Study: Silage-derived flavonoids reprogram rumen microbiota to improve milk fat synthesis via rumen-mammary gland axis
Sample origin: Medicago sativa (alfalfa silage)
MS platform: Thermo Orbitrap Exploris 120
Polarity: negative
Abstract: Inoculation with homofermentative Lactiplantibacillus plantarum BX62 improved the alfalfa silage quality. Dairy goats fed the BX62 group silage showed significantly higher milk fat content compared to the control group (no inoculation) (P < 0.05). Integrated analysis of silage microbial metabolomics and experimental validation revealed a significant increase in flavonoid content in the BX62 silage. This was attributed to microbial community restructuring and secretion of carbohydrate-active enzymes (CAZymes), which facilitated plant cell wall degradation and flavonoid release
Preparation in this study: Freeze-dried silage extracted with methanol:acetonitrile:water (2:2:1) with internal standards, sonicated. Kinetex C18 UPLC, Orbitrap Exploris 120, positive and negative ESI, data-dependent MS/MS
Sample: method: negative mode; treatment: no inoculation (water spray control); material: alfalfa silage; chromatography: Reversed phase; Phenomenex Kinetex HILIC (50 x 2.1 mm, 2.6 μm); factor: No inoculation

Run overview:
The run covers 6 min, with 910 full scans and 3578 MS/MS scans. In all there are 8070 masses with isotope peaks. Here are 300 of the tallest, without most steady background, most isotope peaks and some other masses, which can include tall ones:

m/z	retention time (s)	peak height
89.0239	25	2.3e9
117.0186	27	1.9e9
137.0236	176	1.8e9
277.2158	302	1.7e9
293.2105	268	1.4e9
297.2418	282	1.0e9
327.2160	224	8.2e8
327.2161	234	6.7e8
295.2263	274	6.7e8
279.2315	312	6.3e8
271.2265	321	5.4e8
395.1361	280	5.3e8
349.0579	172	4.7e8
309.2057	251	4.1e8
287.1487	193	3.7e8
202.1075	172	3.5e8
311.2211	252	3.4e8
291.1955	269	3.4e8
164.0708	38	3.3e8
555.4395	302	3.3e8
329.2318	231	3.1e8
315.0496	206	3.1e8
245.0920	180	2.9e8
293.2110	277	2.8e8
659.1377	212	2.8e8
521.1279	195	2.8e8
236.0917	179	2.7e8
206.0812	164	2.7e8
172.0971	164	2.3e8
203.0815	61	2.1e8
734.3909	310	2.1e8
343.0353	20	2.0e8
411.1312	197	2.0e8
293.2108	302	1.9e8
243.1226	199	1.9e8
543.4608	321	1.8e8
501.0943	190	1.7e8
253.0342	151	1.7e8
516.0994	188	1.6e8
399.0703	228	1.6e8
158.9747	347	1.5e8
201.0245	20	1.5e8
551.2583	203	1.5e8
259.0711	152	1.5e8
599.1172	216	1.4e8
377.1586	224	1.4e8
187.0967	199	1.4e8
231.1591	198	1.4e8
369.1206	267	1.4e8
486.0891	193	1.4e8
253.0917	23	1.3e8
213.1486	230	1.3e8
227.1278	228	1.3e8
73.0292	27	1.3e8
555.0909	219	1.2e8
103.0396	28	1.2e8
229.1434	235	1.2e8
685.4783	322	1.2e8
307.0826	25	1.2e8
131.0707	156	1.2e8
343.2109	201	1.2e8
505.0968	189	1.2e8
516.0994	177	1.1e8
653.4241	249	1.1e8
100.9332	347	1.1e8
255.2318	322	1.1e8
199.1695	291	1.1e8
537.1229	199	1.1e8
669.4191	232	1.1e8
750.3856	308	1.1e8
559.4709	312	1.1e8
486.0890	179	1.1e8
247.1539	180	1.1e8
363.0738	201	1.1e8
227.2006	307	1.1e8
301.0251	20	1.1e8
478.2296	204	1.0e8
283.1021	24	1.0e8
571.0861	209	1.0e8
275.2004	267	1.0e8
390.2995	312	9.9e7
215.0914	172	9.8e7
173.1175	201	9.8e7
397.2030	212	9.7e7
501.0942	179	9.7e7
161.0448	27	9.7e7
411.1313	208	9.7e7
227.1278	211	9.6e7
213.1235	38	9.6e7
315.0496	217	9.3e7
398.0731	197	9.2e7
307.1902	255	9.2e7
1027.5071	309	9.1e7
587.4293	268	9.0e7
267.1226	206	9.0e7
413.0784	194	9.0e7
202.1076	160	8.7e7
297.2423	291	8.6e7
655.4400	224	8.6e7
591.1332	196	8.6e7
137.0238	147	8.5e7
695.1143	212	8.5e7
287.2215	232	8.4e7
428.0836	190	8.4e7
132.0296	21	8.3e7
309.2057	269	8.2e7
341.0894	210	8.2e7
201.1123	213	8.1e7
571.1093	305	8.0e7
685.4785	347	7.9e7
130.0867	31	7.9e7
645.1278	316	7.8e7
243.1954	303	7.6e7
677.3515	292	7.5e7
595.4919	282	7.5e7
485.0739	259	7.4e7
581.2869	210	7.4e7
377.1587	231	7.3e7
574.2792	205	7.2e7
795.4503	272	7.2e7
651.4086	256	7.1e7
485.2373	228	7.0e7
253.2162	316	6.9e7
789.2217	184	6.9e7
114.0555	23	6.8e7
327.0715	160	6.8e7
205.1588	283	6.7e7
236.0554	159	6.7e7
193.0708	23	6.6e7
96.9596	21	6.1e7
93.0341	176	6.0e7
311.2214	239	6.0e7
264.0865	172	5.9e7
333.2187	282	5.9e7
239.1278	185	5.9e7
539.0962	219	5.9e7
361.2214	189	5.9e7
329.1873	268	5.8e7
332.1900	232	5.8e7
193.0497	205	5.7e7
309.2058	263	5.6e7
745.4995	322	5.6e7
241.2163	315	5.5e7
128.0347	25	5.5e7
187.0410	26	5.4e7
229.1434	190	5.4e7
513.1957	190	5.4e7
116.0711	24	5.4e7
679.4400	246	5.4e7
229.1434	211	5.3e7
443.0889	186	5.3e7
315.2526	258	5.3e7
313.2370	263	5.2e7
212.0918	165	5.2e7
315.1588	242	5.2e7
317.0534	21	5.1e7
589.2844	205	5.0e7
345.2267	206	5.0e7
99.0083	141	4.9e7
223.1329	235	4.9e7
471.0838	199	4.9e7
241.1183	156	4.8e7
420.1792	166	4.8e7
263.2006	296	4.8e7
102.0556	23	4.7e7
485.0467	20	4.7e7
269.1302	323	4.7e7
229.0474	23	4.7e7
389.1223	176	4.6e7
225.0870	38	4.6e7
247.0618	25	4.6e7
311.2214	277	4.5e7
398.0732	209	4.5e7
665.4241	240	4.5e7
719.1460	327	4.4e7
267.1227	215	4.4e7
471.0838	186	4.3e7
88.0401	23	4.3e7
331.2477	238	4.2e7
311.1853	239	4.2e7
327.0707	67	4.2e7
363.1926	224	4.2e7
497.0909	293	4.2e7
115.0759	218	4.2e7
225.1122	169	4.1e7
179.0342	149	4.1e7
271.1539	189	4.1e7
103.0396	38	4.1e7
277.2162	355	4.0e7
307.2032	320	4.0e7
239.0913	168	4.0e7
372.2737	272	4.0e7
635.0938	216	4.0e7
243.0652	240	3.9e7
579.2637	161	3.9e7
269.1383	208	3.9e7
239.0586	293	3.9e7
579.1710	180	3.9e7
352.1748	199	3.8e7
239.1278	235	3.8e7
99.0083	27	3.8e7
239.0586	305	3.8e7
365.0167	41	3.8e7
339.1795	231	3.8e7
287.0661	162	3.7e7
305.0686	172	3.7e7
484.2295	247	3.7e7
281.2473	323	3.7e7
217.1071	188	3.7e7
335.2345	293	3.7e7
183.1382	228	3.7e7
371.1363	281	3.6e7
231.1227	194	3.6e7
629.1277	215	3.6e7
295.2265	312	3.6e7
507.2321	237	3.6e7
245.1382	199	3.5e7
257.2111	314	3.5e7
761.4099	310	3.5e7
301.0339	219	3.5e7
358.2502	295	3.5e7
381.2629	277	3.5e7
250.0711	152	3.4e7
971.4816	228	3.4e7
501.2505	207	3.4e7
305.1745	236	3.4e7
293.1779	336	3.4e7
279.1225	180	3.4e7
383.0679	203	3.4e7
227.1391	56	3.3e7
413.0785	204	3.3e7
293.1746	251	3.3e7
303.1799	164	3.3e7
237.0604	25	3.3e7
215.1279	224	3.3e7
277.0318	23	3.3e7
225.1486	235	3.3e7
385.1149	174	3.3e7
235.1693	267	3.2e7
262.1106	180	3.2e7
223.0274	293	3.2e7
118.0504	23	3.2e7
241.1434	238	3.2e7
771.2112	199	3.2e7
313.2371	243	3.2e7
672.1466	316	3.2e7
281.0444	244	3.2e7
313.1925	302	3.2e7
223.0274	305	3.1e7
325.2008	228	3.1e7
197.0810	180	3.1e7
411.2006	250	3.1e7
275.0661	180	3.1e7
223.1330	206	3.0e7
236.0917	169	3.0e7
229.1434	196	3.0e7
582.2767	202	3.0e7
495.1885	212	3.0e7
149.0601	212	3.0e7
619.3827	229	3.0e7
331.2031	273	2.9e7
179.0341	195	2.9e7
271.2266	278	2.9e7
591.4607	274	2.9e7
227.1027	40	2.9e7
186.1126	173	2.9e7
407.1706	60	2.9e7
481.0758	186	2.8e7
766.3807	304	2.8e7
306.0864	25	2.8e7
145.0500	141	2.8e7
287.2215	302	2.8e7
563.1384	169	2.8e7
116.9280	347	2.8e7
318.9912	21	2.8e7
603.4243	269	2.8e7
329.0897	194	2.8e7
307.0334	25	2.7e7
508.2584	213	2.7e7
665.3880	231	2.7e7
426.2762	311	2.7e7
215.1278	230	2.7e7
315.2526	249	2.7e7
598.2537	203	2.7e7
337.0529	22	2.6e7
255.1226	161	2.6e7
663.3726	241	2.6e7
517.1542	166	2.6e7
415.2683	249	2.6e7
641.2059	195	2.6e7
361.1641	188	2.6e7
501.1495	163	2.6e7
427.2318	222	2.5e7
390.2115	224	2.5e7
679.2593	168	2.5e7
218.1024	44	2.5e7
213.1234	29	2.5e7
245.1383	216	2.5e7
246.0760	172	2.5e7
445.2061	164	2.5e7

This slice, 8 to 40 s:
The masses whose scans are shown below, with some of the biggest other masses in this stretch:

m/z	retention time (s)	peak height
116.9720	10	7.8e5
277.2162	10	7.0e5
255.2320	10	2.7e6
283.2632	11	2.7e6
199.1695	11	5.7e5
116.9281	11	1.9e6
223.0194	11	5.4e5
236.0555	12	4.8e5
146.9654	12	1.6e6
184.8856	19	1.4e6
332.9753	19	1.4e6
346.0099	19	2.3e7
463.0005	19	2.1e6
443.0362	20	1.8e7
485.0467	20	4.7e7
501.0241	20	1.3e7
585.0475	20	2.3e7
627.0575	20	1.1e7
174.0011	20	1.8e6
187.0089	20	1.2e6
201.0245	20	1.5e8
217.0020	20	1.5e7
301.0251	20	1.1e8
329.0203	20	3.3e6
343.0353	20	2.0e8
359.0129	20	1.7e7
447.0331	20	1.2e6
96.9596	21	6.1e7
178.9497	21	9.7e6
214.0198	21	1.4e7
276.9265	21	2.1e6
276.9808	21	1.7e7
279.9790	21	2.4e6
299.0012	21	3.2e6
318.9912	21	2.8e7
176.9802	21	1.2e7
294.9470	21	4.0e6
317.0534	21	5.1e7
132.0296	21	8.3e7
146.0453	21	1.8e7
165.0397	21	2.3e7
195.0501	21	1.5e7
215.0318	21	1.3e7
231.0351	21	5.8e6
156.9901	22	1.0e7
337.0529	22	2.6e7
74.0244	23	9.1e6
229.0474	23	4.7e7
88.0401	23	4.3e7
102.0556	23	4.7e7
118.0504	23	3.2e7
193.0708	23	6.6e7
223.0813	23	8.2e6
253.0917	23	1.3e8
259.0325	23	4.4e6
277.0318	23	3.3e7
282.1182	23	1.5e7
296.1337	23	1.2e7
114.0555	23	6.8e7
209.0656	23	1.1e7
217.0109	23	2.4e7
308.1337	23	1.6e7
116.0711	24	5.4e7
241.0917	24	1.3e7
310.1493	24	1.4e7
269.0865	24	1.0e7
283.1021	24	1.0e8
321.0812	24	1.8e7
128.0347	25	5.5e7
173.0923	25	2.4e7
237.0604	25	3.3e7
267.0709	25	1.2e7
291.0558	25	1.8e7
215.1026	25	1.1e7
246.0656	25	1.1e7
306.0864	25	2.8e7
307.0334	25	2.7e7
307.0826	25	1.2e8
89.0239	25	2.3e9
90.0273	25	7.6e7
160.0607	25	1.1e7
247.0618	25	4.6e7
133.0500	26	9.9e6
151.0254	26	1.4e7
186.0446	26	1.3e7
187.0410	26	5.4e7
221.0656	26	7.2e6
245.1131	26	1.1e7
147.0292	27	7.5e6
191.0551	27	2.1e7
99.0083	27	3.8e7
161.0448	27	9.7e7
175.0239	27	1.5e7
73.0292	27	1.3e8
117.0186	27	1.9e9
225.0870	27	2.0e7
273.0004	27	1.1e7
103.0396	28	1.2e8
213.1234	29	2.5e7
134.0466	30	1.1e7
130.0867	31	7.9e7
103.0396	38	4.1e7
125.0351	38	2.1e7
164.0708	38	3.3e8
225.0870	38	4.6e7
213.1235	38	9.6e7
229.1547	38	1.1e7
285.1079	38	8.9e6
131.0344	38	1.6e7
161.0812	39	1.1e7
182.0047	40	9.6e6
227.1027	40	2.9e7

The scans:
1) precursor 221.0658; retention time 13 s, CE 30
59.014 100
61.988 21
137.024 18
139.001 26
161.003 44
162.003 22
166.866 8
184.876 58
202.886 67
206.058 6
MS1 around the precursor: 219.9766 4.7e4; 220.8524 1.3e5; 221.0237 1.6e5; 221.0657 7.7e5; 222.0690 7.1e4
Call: The ion is C8H13O7-. Much of the strong signal is not assigned to this ion.

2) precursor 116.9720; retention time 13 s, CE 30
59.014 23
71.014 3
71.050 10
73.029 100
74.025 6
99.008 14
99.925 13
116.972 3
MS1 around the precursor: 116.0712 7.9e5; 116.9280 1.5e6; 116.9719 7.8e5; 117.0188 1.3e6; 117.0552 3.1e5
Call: No formula scored well. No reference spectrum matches. The spectrum may be mixed.

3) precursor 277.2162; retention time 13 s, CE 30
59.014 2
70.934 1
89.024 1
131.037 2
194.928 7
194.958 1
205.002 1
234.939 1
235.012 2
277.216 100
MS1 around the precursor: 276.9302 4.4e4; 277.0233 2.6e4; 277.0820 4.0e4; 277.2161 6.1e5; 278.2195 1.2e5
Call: Ion formula probably C18H29O2-.

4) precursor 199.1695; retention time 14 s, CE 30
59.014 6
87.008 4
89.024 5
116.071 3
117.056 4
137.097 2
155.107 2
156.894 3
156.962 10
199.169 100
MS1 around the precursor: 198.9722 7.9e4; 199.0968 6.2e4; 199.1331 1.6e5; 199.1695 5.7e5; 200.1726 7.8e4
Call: The ion is C12H23O2-.

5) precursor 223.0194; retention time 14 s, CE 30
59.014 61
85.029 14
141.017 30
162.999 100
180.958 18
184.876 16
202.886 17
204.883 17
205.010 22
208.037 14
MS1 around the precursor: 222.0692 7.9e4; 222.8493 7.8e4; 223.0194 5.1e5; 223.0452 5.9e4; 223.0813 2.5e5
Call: Precursor loses C2H4O2 to 162.999. Formula candidates: C5H7N2O8- 0.80. If right, neutral C5H8N2O8, [M-H]-. Assuming C5H7N2O8-: assigned product ions: 205.010 C5H5N2O7-, 162.999 C3H3N2O6-, 85.029 C4H5O2-, 59.014 C2H3O2-. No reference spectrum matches. The spectrum may be mixed.

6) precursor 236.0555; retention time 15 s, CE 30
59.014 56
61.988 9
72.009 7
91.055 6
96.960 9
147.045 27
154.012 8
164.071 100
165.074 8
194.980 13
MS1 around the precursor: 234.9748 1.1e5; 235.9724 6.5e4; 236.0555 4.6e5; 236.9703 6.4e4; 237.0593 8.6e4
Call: Tentatively N-(carboxycarbonyl)-phenylalanine, O=C(O)C(=O)NC(Cc1ccccc1)C(=O)O or a related isomer (C11H11NO5, [M-H]-). Class: Carboxylic acids and derivatives.
Chance of each structure for C11H11NO5 [M-H]-:
- 0.44 N-(carboxycarbonyl)-phenylalanine, O=C(O)C(=O)NC(Cc1ccccc1)C(=O)O
- 0.56 none of these
Peaks:
- 164.071 = C9H10NO2- (loss of C2O3)
- 147.045 = C9H7O2- (loss of C2H3NO3)
- 91.055 = C7H7- (loss of C4H3NO5)
- 72.009 = C2H2NO2- (loss of C9H8O3)
- 59.014 = C2H3O2- (loss of C9H7NO3)

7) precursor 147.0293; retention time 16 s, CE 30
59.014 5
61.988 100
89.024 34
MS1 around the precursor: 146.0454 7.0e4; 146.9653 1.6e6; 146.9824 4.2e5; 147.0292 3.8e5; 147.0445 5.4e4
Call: The ion is C5H7O5-. Much of the strong signal is not assigned to this ion. The spectrum may be mixed.

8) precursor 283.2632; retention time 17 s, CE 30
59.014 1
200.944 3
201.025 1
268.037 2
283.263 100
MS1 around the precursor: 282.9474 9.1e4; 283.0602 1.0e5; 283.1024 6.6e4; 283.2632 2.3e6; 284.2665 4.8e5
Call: Ion formula probably C18H35O2-.

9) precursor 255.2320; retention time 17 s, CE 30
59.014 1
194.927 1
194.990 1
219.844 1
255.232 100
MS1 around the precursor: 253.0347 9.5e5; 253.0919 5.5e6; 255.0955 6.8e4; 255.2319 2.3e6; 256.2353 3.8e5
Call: Ion formula probably C16H31O2-.

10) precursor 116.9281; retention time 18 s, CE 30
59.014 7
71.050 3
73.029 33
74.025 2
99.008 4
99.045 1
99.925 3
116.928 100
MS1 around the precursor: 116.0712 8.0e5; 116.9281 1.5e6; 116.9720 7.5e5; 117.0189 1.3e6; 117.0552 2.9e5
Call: No formula scored well. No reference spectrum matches. The spectrum may be mixed.

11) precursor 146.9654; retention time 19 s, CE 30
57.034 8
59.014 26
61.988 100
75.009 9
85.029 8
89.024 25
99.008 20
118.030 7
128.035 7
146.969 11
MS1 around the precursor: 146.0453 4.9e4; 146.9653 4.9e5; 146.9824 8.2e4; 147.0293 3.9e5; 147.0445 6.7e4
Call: No formula scored well. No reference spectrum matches. The spectrum may be mixed.

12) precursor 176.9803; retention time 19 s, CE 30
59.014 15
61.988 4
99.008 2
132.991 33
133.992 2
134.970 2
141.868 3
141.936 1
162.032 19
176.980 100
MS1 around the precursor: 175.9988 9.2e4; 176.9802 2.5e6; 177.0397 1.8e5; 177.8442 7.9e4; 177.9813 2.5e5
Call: Precursor loses CO2 to 132.991. No formula scored well. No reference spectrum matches.

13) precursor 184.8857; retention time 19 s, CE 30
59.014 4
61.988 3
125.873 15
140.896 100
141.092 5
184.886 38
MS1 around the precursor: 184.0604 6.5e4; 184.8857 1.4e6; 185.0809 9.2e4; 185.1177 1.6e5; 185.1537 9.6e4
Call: Reads as inorganic or metal-containing ion.

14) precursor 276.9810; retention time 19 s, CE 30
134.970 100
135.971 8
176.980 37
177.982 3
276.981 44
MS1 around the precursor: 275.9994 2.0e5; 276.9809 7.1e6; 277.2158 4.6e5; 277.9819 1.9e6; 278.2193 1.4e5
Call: Reads as inorganic or metal-containing ion.

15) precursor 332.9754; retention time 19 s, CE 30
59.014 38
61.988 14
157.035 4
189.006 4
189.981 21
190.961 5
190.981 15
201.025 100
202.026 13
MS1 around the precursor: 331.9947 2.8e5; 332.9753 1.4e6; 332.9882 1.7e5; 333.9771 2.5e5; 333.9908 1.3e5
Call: By mass alone: 59.014 C2H3O2-. Formula candidates: C11H10ClN2O4S2- 0.12. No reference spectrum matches.

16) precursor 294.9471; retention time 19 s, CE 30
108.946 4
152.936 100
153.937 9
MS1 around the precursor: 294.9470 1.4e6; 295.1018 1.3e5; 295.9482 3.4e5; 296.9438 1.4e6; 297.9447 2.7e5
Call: Reads as inorganic or metal-containing ion.

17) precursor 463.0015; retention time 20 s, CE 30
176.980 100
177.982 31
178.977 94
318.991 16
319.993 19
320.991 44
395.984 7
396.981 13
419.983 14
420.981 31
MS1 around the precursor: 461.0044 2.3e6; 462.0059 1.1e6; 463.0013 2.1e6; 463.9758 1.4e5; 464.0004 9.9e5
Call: Reads as inorganic or metal-containing ion.

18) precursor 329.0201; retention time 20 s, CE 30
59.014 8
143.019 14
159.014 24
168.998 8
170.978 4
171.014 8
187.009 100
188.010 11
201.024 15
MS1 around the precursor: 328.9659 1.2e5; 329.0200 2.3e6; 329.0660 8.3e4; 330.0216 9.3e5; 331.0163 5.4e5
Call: By mass alone: 59.014 C2H3O2-. No formula scored well. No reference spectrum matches.

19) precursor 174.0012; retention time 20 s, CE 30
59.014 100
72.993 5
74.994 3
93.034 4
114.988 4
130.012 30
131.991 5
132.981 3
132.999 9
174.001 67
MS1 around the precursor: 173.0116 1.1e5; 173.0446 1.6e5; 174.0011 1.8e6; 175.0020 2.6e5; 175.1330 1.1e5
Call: Precursor loses CO2 to 130.012. No formula scored well. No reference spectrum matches.

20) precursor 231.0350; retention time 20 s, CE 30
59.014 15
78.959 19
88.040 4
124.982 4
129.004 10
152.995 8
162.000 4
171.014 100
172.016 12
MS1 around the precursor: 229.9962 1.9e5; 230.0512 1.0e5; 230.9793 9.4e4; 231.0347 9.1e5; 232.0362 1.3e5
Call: Precursor loses C2H4O2 to 171.014. No formula scored well. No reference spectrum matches.

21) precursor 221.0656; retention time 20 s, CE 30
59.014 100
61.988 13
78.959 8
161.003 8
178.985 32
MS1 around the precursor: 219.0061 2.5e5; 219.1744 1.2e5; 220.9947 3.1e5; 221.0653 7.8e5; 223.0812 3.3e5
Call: The ion is C8H13O7-. This scan alone may not settle the call.
Peaks:
- 59.014 = C2H3O2- (loss of C6H10O5)

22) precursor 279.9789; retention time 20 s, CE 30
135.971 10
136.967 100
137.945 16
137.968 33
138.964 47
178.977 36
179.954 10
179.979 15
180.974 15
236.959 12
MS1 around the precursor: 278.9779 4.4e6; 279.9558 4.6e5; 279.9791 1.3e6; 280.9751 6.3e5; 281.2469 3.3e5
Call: Reads as inorganic or metal-containing ion.

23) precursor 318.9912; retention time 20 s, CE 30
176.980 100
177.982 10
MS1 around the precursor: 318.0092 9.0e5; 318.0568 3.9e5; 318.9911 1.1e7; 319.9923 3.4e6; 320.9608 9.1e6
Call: Reads as inorganic or metal-containing ion.

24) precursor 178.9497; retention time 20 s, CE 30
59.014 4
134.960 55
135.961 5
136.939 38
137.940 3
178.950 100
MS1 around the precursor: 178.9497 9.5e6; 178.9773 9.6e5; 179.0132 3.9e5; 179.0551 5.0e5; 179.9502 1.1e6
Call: Reads as inorganic or metal-containing ion.

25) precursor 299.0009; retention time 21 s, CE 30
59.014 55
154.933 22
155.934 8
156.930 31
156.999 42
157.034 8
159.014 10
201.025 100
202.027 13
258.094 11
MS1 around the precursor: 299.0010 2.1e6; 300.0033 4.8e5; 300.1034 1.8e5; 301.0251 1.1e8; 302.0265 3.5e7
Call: Precursor loses H3PO4 to 201.025. By mass alone: 59.014 C2H3O2-. No formula scored well. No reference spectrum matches.

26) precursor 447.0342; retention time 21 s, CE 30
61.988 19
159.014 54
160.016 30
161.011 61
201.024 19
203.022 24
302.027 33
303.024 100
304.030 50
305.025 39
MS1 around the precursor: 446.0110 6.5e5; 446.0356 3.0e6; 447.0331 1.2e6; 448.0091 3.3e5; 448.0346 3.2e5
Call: No formula scored well. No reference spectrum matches.

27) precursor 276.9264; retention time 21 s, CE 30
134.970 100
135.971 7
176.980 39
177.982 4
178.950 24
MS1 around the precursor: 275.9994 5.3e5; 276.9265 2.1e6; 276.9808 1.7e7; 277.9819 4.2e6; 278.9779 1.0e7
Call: Reads as inorganic or metal-containing ion. The spectrum may be mixed.

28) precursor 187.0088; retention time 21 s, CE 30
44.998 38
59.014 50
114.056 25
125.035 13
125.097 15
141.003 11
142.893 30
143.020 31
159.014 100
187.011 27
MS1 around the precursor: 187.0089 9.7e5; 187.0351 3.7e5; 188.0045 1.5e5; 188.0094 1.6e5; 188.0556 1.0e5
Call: Precursor loses CO to 159.014, CO2 to 143.020, CH2O2 to 141.003. No formula scored well. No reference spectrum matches.

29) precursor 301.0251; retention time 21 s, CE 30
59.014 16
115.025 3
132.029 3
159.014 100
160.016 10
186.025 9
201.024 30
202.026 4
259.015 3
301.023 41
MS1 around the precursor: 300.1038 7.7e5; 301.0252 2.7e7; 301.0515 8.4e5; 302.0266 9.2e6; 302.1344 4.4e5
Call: By mass alone: 59.014 C2H3O2-. No formula scored well. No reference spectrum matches.

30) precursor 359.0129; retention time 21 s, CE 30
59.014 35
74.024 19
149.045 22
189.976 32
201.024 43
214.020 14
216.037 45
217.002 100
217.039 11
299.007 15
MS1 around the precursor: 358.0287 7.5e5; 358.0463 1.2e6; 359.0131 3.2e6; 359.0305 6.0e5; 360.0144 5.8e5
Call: By mass alone: 149.045 C5H9O5-, 74.024 C2H4NO2-, 59.014 C2H3O2-. No formula scored well. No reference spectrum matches.

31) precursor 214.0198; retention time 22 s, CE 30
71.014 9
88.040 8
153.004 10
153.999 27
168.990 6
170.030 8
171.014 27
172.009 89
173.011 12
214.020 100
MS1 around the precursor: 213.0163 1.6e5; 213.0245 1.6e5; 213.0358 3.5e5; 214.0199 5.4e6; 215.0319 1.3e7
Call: Precursor loses C2H2O to 172.009, HNCO to 171.014, C2H4O2 to 153.999. No formula scored well. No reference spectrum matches.

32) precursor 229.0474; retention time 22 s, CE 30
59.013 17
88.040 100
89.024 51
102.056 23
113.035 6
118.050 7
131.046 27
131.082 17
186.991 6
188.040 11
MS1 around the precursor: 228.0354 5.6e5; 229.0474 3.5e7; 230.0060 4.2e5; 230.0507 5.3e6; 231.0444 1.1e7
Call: The ion is C7H14ClO6-. Another ion of the same compound would help confirm this. Much of the strong signal is not assigned to this ion.

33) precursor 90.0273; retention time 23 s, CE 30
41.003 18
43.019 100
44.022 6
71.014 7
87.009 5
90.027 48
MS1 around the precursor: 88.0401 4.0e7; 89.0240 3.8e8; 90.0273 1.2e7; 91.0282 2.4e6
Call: The ion is C3H5O3-. The selected precursor is its M+1 isotope peak.

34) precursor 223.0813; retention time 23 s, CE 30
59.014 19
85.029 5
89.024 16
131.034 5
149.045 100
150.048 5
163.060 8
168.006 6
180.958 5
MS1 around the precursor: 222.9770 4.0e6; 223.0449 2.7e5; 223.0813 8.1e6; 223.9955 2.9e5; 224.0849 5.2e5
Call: Ion formula probably C8H15O7-.
Peaks:
- 163.060 = C6H11O5- (loss of C2H4O2)
- 149.045 = C5H9O5- (loss of C3H6O2)
- 131.034 = C5H7O4- (loss of C3H8O3)
- 89.024 = C3H5O3- (loss of C5H10O4)
- 85.029 = C4H5O2- (loss of C4H10O5)
- 59.014 = C2H3O2- (loss of C6H12O5)

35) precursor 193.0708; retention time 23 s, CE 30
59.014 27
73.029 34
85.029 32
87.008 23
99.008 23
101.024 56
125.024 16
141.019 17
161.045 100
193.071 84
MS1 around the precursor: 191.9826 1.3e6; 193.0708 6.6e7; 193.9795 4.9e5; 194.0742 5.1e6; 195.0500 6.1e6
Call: Comes out with scan 32, and together they fit one molecule, C7H14O6, as [M+Cl]- there and [M-H]- here. Formula C7H14O6, ion [M-H]-. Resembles Quebrachitol (C1(O)C(O)C(O)C(O)C(O)C1OC) but not peak for peak; possibly an isomer.
Peaks:
- 193.071 = C7H13O6- precursor
- 161.045 = C6H9O5- (loss of CH4O)
- 141.019 = C6H5O4-
- 125.024 = C6H5O3-
- 101.024 = C4H5O3- (loss of C3H8O3)
- 99.008 = C4H3O3-
- 87.008 = C3H3O3- (loss of C4H10O3)
- 85.029 = C4H5O2- (loss of C3H8O4)
- 73.029 = C3H5O2- (loss of C4H8O4)
- 59.014 = C2H3O2- (loss of C5H10O4)

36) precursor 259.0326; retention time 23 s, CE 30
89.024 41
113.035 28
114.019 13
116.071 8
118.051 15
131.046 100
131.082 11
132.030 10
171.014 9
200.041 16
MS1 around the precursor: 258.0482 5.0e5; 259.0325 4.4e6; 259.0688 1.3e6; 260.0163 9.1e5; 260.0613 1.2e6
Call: By mass alone: 118.051 C4H8NO3-, 114.019 C4H4NO3-, 113.035 C4H5N2O2-, 89.024 C3H5O3-. Formula candidates: C5H12N2O8P- 0.44. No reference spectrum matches.

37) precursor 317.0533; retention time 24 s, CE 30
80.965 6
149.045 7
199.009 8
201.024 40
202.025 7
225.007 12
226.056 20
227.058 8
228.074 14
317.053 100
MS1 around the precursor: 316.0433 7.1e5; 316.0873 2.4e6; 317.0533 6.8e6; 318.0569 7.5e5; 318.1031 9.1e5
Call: Likely formula C9H18O10S ([M-H]-, ion C9H17O10S-).
Chance of each structure for C9H18O10S [M-H]-:
- 0.22 O=S(=O)(O)CC1OC(OCC(O)CO)C(O)C(O)C1O
- 0.12 O=S(=O)(O)CC1OC(OC(CO)CO)C(O)C(O)C1O
- 0.66 none of these
Peaks:
- 317.053 = C9H17O10S- precursor
- 225.007 = C6H9O7S- (loss of C3H8O3)
- 149.045 = C5H9O5- (loss of C4H8O5S)
- 80.965 = HO3S-

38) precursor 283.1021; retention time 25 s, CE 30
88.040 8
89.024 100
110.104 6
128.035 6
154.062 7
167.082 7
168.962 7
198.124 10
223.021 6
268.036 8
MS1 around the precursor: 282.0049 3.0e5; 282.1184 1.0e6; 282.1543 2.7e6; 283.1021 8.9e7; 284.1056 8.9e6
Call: Comes out with scan 34, and the two masses fit one molecule, C8H16O7, as [M-H]- there and [M+CH3COO]- here. That would make the ion C10H19O9-.
Peaks:
- 89.024 = C3H5O3- (loss of C7H14O6)

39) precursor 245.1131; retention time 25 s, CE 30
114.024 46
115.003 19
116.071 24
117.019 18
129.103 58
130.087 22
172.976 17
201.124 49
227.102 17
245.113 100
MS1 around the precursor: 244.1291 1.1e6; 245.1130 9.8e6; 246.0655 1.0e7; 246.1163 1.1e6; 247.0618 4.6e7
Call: Likely formula C10H18N2O5 ([M-H]-, ion C10H17N2O5-). Class: Carboxylic acids and derivatives.
Peaks:
- 245.113 = C10H17N2O5- precursor
- 227.102 = C10H15N2O4- (loss of H2O)
- 201.124 = C9H17N2O3- (loss of CO2)
- 130.087 = C6H12NO2- (loss of C4H5NO3)
- 129.103 = C6H13N2O- (loss of C4H4O4)
- 117.019 = C4H5O4- (loss of C6H12N2O)
- 116.071 = C5H10NO2- (loss of C5H7NO3)
- 115.003 = C4H3O4- (loss of C6H14N2O)

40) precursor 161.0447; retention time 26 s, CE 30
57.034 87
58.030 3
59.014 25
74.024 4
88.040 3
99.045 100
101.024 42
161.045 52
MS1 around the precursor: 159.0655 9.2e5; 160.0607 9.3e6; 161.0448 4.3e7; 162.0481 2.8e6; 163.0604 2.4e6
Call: [M-H]-, C6H10O5, CC(O)(CC(=O)O)CC(=O)O, Meglutol [level 2]. Class: Lipids and lipid-like molecules / Fatty Acyls.
Peaks:
- 161.045 = C6H9O5- precursor
- 101.024 = C4H5O3- (loss of C2H4O2)
- 99.045 = C5H7O2- (loss of CH2O3)
- 59.014 = C2H3O2- acetate or sugar cross-ring ion
- 57.034 = C3H5O- (loss of C3H4O4)

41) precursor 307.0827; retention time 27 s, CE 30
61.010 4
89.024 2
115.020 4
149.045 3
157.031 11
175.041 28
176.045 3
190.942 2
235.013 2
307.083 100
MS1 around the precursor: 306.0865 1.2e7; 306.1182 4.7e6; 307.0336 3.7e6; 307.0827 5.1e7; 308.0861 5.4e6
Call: Precursor loses C5H8O4 to 175.041. By mass alone: 149.045 C5H9O5-, 89.024 C3H5O3-. No formula scored well. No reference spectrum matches.

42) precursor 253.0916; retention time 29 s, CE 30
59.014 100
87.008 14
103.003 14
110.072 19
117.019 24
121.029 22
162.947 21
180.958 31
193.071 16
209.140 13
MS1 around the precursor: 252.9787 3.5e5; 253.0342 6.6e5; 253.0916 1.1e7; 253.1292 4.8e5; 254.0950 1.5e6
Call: Elutes with scan 35, and the two masses fit one molecule, C7H14O6, as [M-H]- there and [M+CH3COO]- here. The ion is then C9H17O8-.
Peaks:
- 193.071 = C7H13O6- (loss of C2H4O2)
- 121.029 = C7H5O2-
- 117.019 = C4H5O4- (loss of C5H12O4)
- 103.003 = C3H3O4- (loss of C6H14O4)
- 87.008 = C3H3O3- (loss of C6H14O5)
- 59.014 = C2H3O2- (loss of C7H14O6)

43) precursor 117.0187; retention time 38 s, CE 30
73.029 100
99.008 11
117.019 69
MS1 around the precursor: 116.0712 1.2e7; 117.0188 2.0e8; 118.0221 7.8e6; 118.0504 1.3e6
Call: Likely formula C4H6O4 ([M-H]-, ion C4H5O4-).
Chance of each structure for C4H6O4 [M-H]-:
- 0.37 Succinic acid, O=C(O)CCC(=O)O
- 0.63 none of these
Peaks:
- 117.019 = C4H5O4- precursor
- 99.008 = C4H3O3- (loss of H2O)
- 73.029 = C3H5O2- (loss of CO2)

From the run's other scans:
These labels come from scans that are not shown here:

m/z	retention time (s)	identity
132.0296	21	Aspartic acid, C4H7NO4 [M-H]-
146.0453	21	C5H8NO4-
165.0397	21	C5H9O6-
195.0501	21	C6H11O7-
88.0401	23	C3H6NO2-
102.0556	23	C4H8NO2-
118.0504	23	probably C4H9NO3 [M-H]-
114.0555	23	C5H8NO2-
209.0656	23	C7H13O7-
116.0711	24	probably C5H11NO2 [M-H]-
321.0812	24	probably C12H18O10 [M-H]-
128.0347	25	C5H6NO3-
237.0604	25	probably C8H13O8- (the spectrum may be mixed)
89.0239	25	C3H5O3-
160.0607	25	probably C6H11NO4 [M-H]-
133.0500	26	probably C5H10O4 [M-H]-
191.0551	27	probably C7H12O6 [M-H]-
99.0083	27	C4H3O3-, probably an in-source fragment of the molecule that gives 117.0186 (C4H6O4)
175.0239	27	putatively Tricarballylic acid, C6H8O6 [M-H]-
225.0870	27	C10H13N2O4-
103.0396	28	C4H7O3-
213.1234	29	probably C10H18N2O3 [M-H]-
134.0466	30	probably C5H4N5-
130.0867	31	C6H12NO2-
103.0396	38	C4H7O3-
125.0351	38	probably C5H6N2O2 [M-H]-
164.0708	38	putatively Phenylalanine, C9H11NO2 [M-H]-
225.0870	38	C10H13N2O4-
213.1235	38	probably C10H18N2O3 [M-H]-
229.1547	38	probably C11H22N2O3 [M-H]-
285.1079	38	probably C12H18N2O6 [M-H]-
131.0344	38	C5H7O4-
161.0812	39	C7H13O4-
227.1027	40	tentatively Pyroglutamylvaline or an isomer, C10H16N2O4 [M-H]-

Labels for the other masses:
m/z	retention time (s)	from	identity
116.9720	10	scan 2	unassigned
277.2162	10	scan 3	tentatively C18H29O2-
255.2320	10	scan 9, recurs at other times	tentatively C16H31O2- (perhaps background, or a peak's tail)
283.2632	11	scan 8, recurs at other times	tentatively C18H35O2- (perhaps background, or a peak's tail)
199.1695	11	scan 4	probably C12H23O2-
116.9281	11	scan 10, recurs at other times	unassigned (perhaps background, or a peak's tail)
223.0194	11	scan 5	unassigned
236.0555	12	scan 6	tentatively N-(carboxycarbonyl)-phenylalanine or an isomer, C11H11NO5 [M-H]-
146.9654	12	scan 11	unassigned
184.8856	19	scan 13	probably an inorganic or metal-containing ion
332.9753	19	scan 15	unassigned
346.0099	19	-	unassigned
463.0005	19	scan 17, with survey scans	probably an isotope peak of 461.0034
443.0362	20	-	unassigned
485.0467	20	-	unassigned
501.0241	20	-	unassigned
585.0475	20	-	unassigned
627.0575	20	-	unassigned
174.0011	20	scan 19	unassigned
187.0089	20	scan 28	unassigned
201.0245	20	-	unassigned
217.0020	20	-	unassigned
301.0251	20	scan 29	unassigned
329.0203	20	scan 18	unassigned
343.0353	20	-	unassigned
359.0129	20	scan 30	unassigned
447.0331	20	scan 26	unassigned
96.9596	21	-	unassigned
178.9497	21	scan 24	probably an inorganic or metal-containing ion
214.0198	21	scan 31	unassigned
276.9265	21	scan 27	probably an inorganic or metal-containing ion
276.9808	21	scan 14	probably an inorganic or metal-containing ion
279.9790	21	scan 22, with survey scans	probably an isotope peak of 276.9808
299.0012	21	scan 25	unassigned
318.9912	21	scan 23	probably an inorganic or metal-containing ion
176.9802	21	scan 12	unassigned
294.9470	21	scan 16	probably an inorganic or metal-containing ion
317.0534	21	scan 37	probably C9H18O10S [M-H]-
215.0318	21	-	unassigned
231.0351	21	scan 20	unassigned
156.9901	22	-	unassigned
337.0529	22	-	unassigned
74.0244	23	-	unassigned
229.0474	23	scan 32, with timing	probably [M+Cl]- of the molecule that gives 193.0708 (tentatively Quebrachitol or an isomer)
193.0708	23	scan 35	tentatively Quebrachitol or an isomer, C7H14O6 [M-H]-
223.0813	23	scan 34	tentatively C8H15O7-
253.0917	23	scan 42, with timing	probably [M+CH3COO]- of the molecule that gives 193.0708 (tentatively Quebrachitol or an isomer)
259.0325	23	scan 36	unassigned
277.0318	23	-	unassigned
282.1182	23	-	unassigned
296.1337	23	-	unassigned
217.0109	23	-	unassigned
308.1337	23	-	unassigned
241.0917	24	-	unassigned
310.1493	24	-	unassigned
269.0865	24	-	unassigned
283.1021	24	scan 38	tentatively C10H19O9-
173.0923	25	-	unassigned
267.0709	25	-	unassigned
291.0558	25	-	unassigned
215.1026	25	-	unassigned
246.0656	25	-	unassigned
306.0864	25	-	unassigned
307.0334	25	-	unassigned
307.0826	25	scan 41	unassigned
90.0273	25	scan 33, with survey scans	probably an isotope peak of 89.0239
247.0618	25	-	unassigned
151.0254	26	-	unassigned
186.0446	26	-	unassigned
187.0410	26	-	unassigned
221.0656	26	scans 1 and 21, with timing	probably [M+CH3COO]- of the molecule that gives 161.0448 (putatively Meglutol)
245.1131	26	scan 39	probably C10H18N2O5 [M-H]-
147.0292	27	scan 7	probably C5H7O5- (the spectrum may be mixed)
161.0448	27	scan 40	putatively Meglutol, C6H10O5 [M-H]-
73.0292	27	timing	probably an in-source fragment of the molecule that gives 117.0186 (C4H6O4)
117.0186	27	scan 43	probably C4H6O4 [M-H]-
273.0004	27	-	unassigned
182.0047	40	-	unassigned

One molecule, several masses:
- At 23 s, 3 masses probably come from one molecule, tentatively Quebrachitol or an isomer (C7H14O6): 193.0708 [M-H]-, 253.0917 [M+CH3COO]- and 229.0474 [M+Cl]-.
- At 27 s, 2 masses probably come from one molecule, putatively Meglutol (C6H10O5): 161.0448 [M-H]- and 221.0656 [M+CH3COO]-.
- At 27 s, 3 masses probably come from one molecule, C4H6O4: 117.0186 [M-H]-, 73.0292 fragment and 99.0083 fragment.